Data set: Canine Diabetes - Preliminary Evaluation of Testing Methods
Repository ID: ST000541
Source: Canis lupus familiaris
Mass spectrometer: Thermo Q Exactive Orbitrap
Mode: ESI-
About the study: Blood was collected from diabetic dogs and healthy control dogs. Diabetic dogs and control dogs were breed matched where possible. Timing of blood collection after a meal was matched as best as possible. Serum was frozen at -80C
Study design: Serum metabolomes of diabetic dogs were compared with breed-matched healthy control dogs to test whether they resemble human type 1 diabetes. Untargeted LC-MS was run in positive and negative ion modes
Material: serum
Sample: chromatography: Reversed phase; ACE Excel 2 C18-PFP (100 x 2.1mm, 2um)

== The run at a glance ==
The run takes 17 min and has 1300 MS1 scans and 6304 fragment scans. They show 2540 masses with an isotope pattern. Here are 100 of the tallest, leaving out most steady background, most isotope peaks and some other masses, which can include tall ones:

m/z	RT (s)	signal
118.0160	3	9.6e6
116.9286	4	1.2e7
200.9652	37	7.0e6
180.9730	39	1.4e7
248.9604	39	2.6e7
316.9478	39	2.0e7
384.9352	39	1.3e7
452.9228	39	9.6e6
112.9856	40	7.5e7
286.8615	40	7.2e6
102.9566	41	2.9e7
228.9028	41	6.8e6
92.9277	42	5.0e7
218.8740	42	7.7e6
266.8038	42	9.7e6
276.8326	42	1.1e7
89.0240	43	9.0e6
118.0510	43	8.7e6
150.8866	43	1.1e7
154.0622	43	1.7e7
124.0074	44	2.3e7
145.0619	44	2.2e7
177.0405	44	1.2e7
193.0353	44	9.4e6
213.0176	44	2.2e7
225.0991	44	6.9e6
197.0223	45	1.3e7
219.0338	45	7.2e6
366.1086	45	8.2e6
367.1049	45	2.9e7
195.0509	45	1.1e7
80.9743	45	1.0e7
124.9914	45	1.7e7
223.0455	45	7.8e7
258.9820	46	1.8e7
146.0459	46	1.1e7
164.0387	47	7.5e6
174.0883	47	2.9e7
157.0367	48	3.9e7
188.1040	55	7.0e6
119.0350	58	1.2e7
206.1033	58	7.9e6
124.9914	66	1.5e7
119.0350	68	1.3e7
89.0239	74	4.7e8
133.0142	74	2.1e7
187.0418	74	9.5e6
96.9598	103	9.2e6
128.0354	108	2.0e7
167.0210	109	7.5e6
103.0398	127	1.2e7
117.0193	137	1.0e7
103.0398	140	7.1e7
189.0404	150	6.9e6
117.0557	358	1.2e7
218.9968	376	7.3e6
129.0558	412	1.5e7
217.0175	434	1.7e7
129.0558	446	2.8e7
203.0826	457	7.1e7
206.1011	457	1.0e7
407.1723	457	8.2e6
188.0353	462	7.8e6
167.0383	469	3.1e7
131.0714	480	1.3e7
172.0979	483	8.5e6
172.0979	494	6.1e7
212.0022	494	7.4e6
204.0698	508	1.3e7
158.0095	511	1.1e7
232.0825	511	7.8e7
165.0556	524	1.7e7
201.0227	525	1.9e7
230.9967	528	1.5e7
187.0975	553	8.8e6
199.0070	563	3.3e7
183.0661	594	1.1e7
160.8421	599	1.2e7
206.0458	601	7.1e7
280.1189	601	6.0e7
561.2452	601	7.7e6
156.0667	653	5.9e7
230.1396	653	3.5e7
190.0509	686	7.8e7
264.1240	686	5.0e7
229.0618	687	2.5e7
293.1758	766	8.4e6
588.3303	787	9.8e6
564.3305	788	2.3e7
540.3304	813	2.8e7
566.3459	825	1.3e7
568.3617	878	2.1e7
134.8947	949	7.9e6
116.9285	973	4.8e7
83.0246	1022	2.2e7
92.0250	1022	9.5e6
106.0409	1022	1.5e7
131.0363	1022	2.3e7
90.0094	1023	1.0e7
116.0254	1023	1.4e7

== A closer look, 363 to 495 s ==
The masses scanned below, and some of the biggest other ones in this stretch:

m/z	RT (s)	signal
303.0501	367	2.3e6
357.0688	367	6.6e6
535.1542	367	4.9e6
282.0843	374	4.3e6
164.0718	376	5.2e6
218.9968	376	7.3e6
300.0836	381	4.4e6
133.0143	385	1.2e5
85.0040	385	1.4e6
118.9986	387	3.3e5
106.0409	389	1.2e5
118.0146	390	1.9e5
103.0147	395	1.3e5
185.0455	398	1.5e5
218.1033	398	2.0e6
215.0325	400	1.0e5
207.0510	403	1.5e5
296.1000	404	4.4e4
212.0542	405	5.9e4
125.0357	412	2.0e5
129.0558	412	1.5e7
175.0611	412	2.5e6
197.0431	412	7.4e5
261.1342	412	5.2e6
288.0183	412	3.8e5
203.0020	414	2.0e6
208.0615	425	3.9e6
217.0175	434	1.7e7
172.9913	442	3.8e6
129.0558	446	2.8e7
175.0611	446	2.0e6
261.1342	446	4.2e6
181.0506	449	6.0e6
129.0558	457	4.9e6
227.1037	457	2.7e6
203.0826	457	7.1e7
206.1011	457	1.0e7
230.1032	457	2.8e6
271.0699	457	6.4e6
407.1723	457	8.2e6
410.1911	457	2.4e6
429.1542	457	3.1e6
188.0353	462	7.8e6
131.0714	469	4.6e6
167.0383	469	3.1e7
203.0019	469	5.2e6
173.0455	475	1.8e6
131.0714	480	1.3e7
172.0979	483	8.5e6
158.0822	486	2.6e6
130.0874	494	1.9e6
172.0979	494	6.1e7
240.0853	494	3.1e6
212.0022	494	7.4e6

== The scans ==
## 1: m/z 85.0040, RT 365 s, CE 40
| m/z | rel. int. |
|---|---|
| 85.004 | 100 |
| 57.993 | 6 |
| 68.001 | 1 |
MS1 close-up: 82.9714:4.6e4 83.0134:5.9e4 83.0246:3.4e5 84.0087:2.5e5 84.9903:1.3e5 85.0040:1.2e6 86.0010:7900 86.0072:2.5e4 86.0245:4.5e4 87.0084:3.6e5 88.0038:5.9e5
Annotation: Ion C2HN2O2-, likely [M-H]- of C2H2N2O2; structure open. Confidence 0.99.
Candidates for C2H2N2O2 [M-H]-, with the chance of each:
- 50% 1-cyano-N-hydroxyformamide, N#CC(=O)NO
- 7% Furoxan, [O-][n+]1ccno1
- 43% none of these
Fragment ions:
- 57.993: CNO2-
- 68.001: C2N2O-•
- 85.004: C2HN2O2- precursor

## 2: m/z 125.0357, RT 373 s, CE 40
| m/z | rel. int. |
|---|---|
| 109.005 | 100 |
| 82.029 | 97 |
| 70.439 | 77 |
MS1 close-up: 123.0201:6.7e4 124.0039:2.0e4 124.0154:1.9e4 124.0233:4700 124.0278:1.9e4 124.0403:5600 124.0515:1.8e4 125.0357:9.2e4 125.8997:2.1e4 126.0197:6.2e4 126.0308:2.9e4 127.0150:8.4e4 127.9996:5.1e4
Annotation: Ion formula C5H5N2O2-; adduct and structure open. A better scan would help confirm this. Confidence 0.95.
Fragment ions:
- 82.029: C4H4NO-
- 109.005: C4HN2O2-

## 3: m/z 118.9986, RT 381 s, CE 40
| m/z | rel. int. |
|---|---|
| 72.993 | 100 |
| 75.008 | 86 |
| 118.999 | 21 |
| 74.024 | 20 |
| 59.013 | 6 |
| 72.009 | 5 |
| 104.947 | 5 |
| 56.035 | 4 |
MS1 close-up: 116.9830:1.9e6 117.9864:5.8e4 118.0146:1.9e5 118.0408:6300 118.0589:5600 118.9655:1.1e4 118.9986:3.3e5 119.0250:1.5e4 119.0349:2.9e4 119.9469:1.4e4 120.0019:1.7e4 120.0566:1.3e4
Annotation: Ion formula C3H3O5-; adduct and structure open. Confidence 1.00.
Fragment ions:
- 72.993: C2HO3-
- 75.008: C2H3O3-
- 118.999: C3H3O5- precursor

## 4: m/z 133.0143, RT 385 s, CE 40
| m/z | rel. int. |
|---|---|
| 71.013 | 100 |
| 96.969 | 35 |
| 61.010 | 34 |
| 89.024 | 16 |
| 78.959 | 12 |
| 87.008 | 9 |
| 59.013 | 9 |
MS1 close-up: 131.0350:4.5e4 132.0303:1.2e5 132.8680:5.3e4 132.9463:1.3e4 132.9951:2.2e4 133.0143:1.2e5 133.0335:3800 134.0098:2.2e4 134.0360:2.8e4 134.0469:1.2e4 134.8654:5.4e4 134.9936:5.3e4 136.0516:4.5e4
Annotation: Ion formula C4H5O5-; adduct and structure open. Confidence 1.00.
Fragment ions:
- 59.013: C2H3O2-
- 71.013: C3H3O2-
- 87.008: C3H3O3-
- 89.024: C3H5O3-

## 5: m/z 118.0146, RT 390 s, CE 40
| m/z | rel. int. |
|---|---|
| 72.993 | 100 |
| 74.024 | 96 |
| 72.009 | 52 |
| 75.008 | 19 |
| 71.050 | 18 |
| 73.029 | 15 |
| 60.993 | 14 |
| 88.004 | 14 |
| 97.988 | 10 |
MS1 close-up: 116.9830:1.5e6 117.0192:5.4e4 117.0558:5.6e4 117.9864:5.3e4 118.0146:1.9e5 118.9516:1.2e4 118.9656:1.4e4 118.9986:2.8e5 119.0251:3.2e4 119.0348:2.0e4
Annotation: Ion formula C3H4NO4-; adduct and structure open. Confidence 1.00.
Fragment ions:
- 60.993: CHO3-
- 72.009: C2H2NO2-
- 72.993: C2HO3-
- 74.024: C2H4NO2-
- 75.008: C2H3O3-
- 88.004: C2H2NO3-

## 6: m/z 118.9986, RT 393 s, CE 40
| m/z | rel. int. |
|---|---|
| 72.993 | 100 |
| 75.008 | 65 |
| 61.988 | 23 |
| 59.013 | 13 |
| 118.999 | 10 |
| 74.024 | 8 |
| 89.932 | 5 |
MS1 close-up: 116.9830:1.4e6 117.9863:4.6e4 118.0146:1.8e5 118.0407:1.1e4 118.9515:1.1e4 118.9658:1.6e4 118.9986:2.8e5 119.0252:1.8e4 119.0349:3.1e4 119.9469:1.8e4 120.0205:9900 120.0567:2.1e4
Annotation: Ion formula C3H3O5-; adduct and structure open. Confidence 1.00.
Fragment ions:
- 72.993: C2HO3-
- 75.008: C2H3O3-
- 118.999: C3H3O5- precursor

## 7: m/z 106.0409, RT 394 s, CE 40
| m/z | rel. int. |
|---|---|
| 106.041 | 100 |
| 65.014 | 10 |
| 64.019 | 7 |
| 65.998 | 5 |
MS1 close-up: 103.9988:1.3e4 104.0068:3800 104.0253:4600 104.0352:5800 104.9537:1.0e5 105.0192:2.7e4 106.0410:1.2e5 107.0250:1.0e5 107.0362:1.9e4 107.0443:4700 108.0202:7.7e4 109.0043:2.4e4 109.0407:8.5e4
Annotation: Ion C5H4N3-, likely [M-H]- of C5H5N3; structure open. Confidence 0.95.
Fragment ions:
- 64.019: C4H2N-
- 65.014: C3HN2-
- 106.041: C5H4N3- precursor

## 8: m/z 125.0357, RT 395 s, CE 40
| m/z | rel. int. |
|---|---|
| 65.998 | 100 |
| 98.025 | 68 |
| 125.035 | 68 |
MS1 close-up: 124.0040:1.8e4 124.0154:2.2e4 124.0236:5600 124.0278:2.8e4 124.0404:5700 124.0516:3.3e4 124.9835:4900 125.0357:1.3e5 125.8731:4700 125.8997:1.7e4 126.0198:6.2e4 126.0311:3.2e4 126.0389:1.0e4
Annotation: Ion C5H5N2O2-, likely [M-H]- of C5H6N2O2; structure open. Confidence 0.93.
Fragment ions:
- 65.998: C3NO-
- 98.025: C4H4NO2-
- 125.035: C5H5N2O2- precursor

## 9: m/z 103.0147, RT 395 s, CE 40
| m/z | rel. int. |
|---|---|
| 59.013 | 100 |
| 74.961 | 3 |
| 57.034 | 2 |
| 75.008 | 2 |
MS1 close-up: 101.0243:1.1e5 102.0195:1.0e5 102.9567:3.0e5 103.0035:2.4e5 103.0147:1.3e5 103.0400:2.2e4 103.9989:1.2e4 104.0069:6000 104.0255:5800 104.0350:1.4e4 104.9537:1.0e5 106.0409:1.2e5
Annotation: Tentative composition C2H3N2O3-. Another ion of the same compound would help confirm this. The spectrum may be mixed.

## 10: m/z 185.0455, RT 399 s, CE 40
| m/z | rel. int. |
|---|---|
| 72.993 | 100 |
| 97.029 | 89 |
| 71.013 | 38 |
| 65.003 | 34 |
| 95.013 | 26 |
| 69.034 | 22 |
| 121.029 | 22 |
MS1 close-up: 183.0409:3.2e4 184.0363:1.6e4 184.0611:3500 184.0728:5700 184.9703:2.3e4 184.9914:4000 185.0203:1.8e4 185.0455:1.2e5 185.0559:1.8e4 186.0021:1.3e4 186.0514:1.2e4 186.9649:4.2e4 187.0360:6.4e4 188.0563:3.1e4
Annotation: Ion formula C8H9O5-; adduct and structure open. Confidence 0.95.
Candidates for C8H10O5 [M-H]-, with the chance of each:
- 4% 4-(2-hydroxyethoxycarbonyl)penta-2,4-dienoic acid, C=C(C=CC(=O)O)C(=O)OCCO
- 3% O=C1C(CO)=CC(O)C2(CO)OC12
- 3% CC1OC(=O)C(O)C=CCOC1=O (in silico)
- 90% none of these
Fragment ions:
- 65.003: C4HO-
- 69.034: C4H5O-
- 71.013: C3H3O2-
- 72.993: C2HO3-
- 95.013: C5H3O2-
- 97.029: C5H5O2-
- 121.029: C7H5O2-

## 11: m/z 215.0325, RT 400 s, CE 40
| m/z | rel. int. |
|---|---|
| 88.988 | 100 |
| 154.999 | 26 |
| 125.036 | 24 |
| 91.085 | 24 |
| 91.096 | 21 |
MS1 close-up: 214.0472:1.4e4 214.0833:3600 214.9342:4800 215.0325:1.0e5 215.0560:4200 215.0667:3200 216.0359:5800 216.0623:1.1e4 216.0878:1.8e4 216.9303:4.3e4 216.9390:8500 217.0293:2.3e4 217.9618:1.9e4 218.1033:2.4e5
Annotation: Ion formula C5H12O7P-; adduct and structure open. Confidence 0.92.
Fragment ions:
- 88.988: C2HO4-

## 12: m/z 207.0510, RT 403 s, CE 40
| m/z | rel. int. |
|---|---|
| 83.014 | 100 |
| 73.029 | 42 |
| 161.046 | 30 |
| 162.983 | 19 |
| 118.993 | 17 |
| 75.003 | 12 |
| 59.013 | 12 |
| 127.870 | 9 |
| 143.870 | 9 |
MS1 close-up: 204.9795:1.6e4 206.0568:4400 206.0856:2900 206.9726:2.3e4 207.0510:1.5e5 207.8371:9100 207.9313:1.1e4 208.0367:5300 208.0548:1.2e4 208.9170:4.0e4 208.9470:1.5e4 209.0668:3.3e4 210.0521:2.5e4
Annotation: Ion formula C7H11O7-; adduct and structure open. Confidence 1.00.
Fragment ions:
- 59.013: C2H3O2-
- 73.029: C3H5O2-
- 83.014: C4H3O2-
- 161.046: C6H9O5-

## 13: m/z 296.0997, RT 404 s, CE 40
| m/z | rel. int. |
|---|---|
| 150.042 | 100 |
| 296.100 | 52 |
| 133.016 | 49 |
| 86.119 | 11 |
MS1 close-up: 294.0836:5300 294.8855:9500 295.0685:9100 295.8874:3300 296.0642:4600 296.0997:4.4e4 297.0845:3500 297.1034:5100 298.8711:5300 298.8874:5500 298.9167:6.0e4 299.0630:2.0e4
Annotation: Ion C11H14N5O5-, likely [M-H]- of C11H15N5O5; structure open. Confidence 0.89.
Candidates for C11H15N5O5 [M-H]-, with the chance of each:
- 32% 2-O-Methylguanosine, COC1C(O)C(CO)OC1n1cnc2c(=O)[nH]c(N)nc21
- 4% CC1(O)C(O)C(CO)OC1n1cnc2c(=O)[nH]c(N)nc21
- 3% Nc1nc2c(ncn2C2OC(CO)C(CO)C2O)c(=O)[nH]1
- 3% CC1(O)C(CO)OC(n2cnc3c(=O)[nH]c(N)nc32)C1O
- 58% none of these
Fragment ions:
- 150.042: C5H4N5O-
- 296.100: C11H14N5O5- precursor

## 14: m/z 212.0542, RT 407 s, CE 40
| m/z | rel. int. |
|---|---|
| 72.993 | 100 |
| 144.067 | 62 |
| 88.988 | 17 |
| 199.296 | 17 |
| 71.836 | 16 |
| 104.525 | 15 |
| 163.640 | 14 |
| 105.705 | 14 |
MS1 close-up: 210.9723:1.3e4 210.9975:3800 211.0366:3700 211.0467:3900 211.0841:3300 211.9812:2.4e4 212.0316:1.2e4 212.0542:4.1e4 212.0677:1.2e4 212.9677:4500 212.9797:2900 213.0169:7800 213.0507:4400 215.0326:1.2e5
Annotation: Ion C7H11NNaO5-, likely [M-H+HCOONa]- of C6H11NO3; structure open. Another ion of the same compound would help confirm this. Confidence 0.70. The spectrum may be mixed.
Fragment ions:
- 72.993: C2HO3-
- 88.988: C2HO4-
- 144.067: C6H10NO3-

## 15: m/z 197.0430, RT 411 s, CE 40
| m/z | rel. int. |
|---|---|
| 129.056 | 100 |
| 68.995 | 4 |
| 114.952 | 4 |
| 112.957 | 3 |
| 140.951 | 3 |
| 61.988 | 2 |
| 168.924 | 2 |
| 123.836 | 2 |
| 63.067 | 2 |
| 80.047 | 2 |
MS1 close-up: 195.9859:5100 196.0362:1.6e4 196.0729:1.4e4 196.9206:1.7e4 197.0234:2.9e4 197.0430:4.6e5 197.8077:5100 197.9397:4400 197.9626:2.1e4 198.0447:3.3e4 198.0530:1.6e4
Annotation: Ion formula C7H10NaO5-; adduct and structure open. Another ion of the same compound would help confirm this. Confidence 0.90.
Fragment ions:
- 68.995: CH2NaO2-
- 129.056: C6H9O3-

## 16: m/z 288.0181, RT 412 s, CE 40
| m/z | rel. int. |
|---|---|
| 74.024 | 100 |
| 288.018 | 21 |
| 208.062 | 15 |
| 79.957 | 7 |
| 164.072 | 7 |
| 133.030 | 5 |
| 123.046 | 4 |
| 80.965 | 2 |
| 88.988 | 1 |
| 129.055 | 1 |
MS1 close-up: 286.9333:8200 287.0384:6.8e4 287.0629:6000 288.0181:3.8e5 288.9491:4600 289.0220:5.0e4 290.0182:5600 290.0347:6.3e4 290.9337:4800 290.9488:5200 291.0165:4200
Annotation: Ion C10H10NO7S-, likely [M-H]- of C10H11NO7S; structure open. Confidence 0.99. Likely class: Carboxylic acids and derivatives.
Candidates for C10H11NO7S [M-H]-, with the chance of each:
- 17% O=C(O)CNC(=O)Cc1ccc(OS(=O)(=O)O)cc1 (in silico)
- 83% none of these
Fragment ions:
- 74.024: C2H4NO2-
- 133.030: C8H5O2-
- 164.072: C9H10NO2-
- 208.062: C10H10NO4-
- 288.018: C10H10NO7S- precursor

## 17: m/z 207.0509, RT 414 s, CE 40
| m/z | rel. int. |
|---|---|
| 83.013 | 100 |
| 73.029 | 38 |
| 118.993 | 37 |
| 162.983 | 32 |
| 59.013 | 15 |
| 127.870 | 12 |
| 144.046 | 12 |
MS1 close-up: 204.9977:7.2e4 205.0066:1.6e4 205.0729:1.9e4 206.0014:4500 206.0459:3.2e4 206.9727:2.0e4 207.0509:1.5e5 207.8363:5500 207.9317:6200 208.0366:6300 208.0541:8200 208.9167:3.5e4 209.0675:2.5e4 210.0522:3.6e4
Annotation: Ion formula C7H11O7-; adduct and structure open. Confidence 1.00.
Fragment ions:
- 59.013: C2H3O2-
- 73.029: C3H5O2-
- 83.013: C4H3O2-

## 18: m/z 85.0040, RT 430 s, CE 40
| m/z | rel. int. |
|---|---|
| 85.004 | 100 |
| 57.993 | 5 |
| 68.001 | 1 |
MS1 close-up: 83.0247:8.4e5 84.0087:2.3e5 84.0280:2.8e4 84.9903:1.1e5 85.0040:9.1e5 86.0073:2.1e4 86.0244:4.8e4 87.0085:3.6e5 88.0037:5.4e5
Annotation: Ion C2HN2O2-, likely [M-H]- of C2H2N2O2; structure open. Confidence 0.99.
Candidates for C2H2N2O2 [M-H]-, with the chance of each:
- 50% 1-cyano-N-hydroxyformamide, N#CC(=O)NO
- 7% Furoxan, [O-][n+]1ccno1
- 43% none of these
Fragment ions:
- 57.993: CNO2-
- 68.001: C2N2O-•
- 85.004: C2HN2O2- precursor

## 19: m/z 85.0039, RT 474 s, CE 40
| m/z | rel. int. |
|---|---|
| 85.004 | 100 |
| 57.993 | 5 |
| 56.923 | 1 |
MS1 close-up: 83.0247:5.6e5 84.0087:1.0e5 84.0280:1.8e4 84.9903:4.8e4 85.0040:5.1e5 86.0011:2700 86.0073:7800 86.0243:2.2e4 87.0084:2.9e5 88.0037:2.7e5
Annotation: Ion C2HN2O2-, likely [M-H]- of C2H2N2O2; structure open. Confidence 0.99.
Candidates for C2H2N2O2 [M-H]-, with the chance of each:
- 29% 1-cyano-N-hydroxyformamide, N#CC(=O)NO
- 71% none of these
Fragment ions:
- 57.993: CNO2-
- 85.004: C2HN2O2- precursor

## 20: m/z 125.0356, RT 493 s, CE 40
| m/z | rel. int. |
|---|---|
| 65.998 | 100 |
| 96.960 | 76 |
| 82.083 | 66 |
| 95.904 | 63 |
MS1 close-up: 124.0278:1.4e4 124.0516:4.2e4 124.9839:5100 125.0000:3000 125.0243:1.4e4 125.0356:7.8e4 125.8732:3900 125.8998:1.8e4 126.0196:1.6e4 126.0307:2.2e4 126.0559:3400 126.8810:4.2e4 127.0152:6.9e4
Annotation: Ion C5H5N2O2-, likely [M-H]- of C5H6N2O2; structure open. Some main peaks are unassigned, so the spectrum may be mixed.

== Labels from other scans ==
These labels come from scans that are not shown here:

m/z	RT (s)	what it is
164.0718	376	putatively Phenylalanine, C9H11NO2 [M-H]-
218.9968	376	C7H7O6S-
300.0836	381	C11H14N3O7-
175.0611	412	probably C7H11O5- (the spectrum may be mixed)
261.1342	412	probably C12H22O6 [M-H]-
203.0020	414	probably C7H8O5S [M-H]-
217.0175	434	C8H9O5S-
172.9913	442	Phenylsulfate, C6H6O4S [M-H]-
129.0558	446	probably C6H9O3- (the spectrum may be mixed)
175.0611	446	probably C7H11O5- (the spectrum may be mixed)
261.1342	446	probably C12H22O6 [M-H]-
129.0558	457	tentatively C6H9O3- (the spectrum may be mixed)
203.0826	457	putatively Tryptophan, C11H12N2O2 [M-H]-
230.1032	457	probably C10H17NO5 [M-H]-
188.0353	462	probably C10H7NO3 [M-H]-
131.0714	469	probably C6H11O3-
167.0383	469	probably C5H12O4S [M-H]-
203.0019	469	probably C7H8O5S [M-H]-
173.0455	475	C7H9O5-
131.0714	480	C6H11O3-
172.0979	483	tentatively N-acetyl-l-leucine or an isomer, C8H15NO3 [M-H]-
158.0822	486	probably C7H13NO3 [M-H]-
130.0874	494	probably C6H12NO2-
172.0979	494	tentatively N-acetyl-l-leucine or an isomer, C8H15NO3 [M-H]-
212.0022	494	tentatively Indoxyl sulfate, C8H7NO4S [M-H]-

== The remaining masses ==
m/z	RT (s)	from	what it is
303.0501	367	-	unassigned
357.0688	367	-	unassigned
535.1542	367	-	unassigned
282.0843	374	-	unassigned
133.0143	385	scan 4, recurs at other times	C4H5O5- (perhaps background, or a peak's tail)
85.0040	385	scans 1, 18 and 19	probably C2H2N2O2 [M-H]-
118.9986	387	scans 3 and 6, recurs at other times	C3H3O5- (perhaps background, or a peak's tail)
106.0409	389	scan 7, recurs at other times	probably C5H5N3 [M-H]- (perhaps background, or a peak's tail)
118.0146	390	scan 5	C3H4NO4-
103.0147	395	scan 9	tentatively C2H3N2O3- (the spectrum may be mixed)
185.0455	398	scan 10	C8H9O5-
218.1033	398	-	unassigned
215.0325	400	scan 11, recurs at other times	C5H12O7P- (perhaps background, or a peak's tail)
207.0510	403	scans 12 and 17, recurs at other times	C7H11O7- (perhaps background, or a peak's tail)
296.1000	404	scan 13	probably C11H15N5O5 [M-H]-
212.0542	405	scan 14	probably C6H11NO3 [M-H+HCOONa]- (the spectrum may be mixed)
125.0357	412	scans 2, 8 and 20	probably C5H6N2O2 [M-H]-
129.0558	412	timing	probably [M-H]- of the molecule that gives 175.0611 (C6H10O3)
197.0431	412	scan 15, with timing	probably [M-H+HCOONa]- of the molecule that gives 175.0611 (C6H10O3)
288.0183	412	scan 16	probably C10H11NO7S [M-H]-
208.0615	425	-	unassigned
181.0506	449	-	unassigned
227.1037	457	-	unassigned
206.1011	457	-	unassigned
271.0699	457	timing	probably [M-H+HCOONa]- of the molecule that gives 203.0826 (putatively Tryptophan)
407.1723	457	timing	probably [2M-H]- of the molecule that gives 203.0826 (putatively Tryptophan)
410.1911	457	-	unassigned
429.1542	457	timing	probably [2M+Na-2H]- of the molecule that gives 203.0826 (putatively Tryptophan)
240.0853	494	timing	probably [M-H+HCOONa]- of the molecule that gives 172.0979 (tentatively N-acetyl-l-leucine or an isomer)

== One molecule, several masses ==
- At 412 s, 3 masses probably come from one molecule, C6H10O3: 175.0611 [M+HCOO]-, 129.0558 [M-H]- and 197.0431 [M-H+HCOONa]-.
- At 457 s, 4 masses probably come from one molecule, putatively Tryptophan (C11H12N2O2): 203.0826 [M-H]-, 271.0699 [M-H+HCOONa]-, 407.1723 [2M-H]- and 429.1542 [2M+Na-2H]-.
- At 494 s, 2 masses probably come from one molecule, tentatively N-acetyl-l-leucine or an isomer (C8H15NO3): 172.0979 [M-H]- and 240.0853 [M-H+HCOONa]-.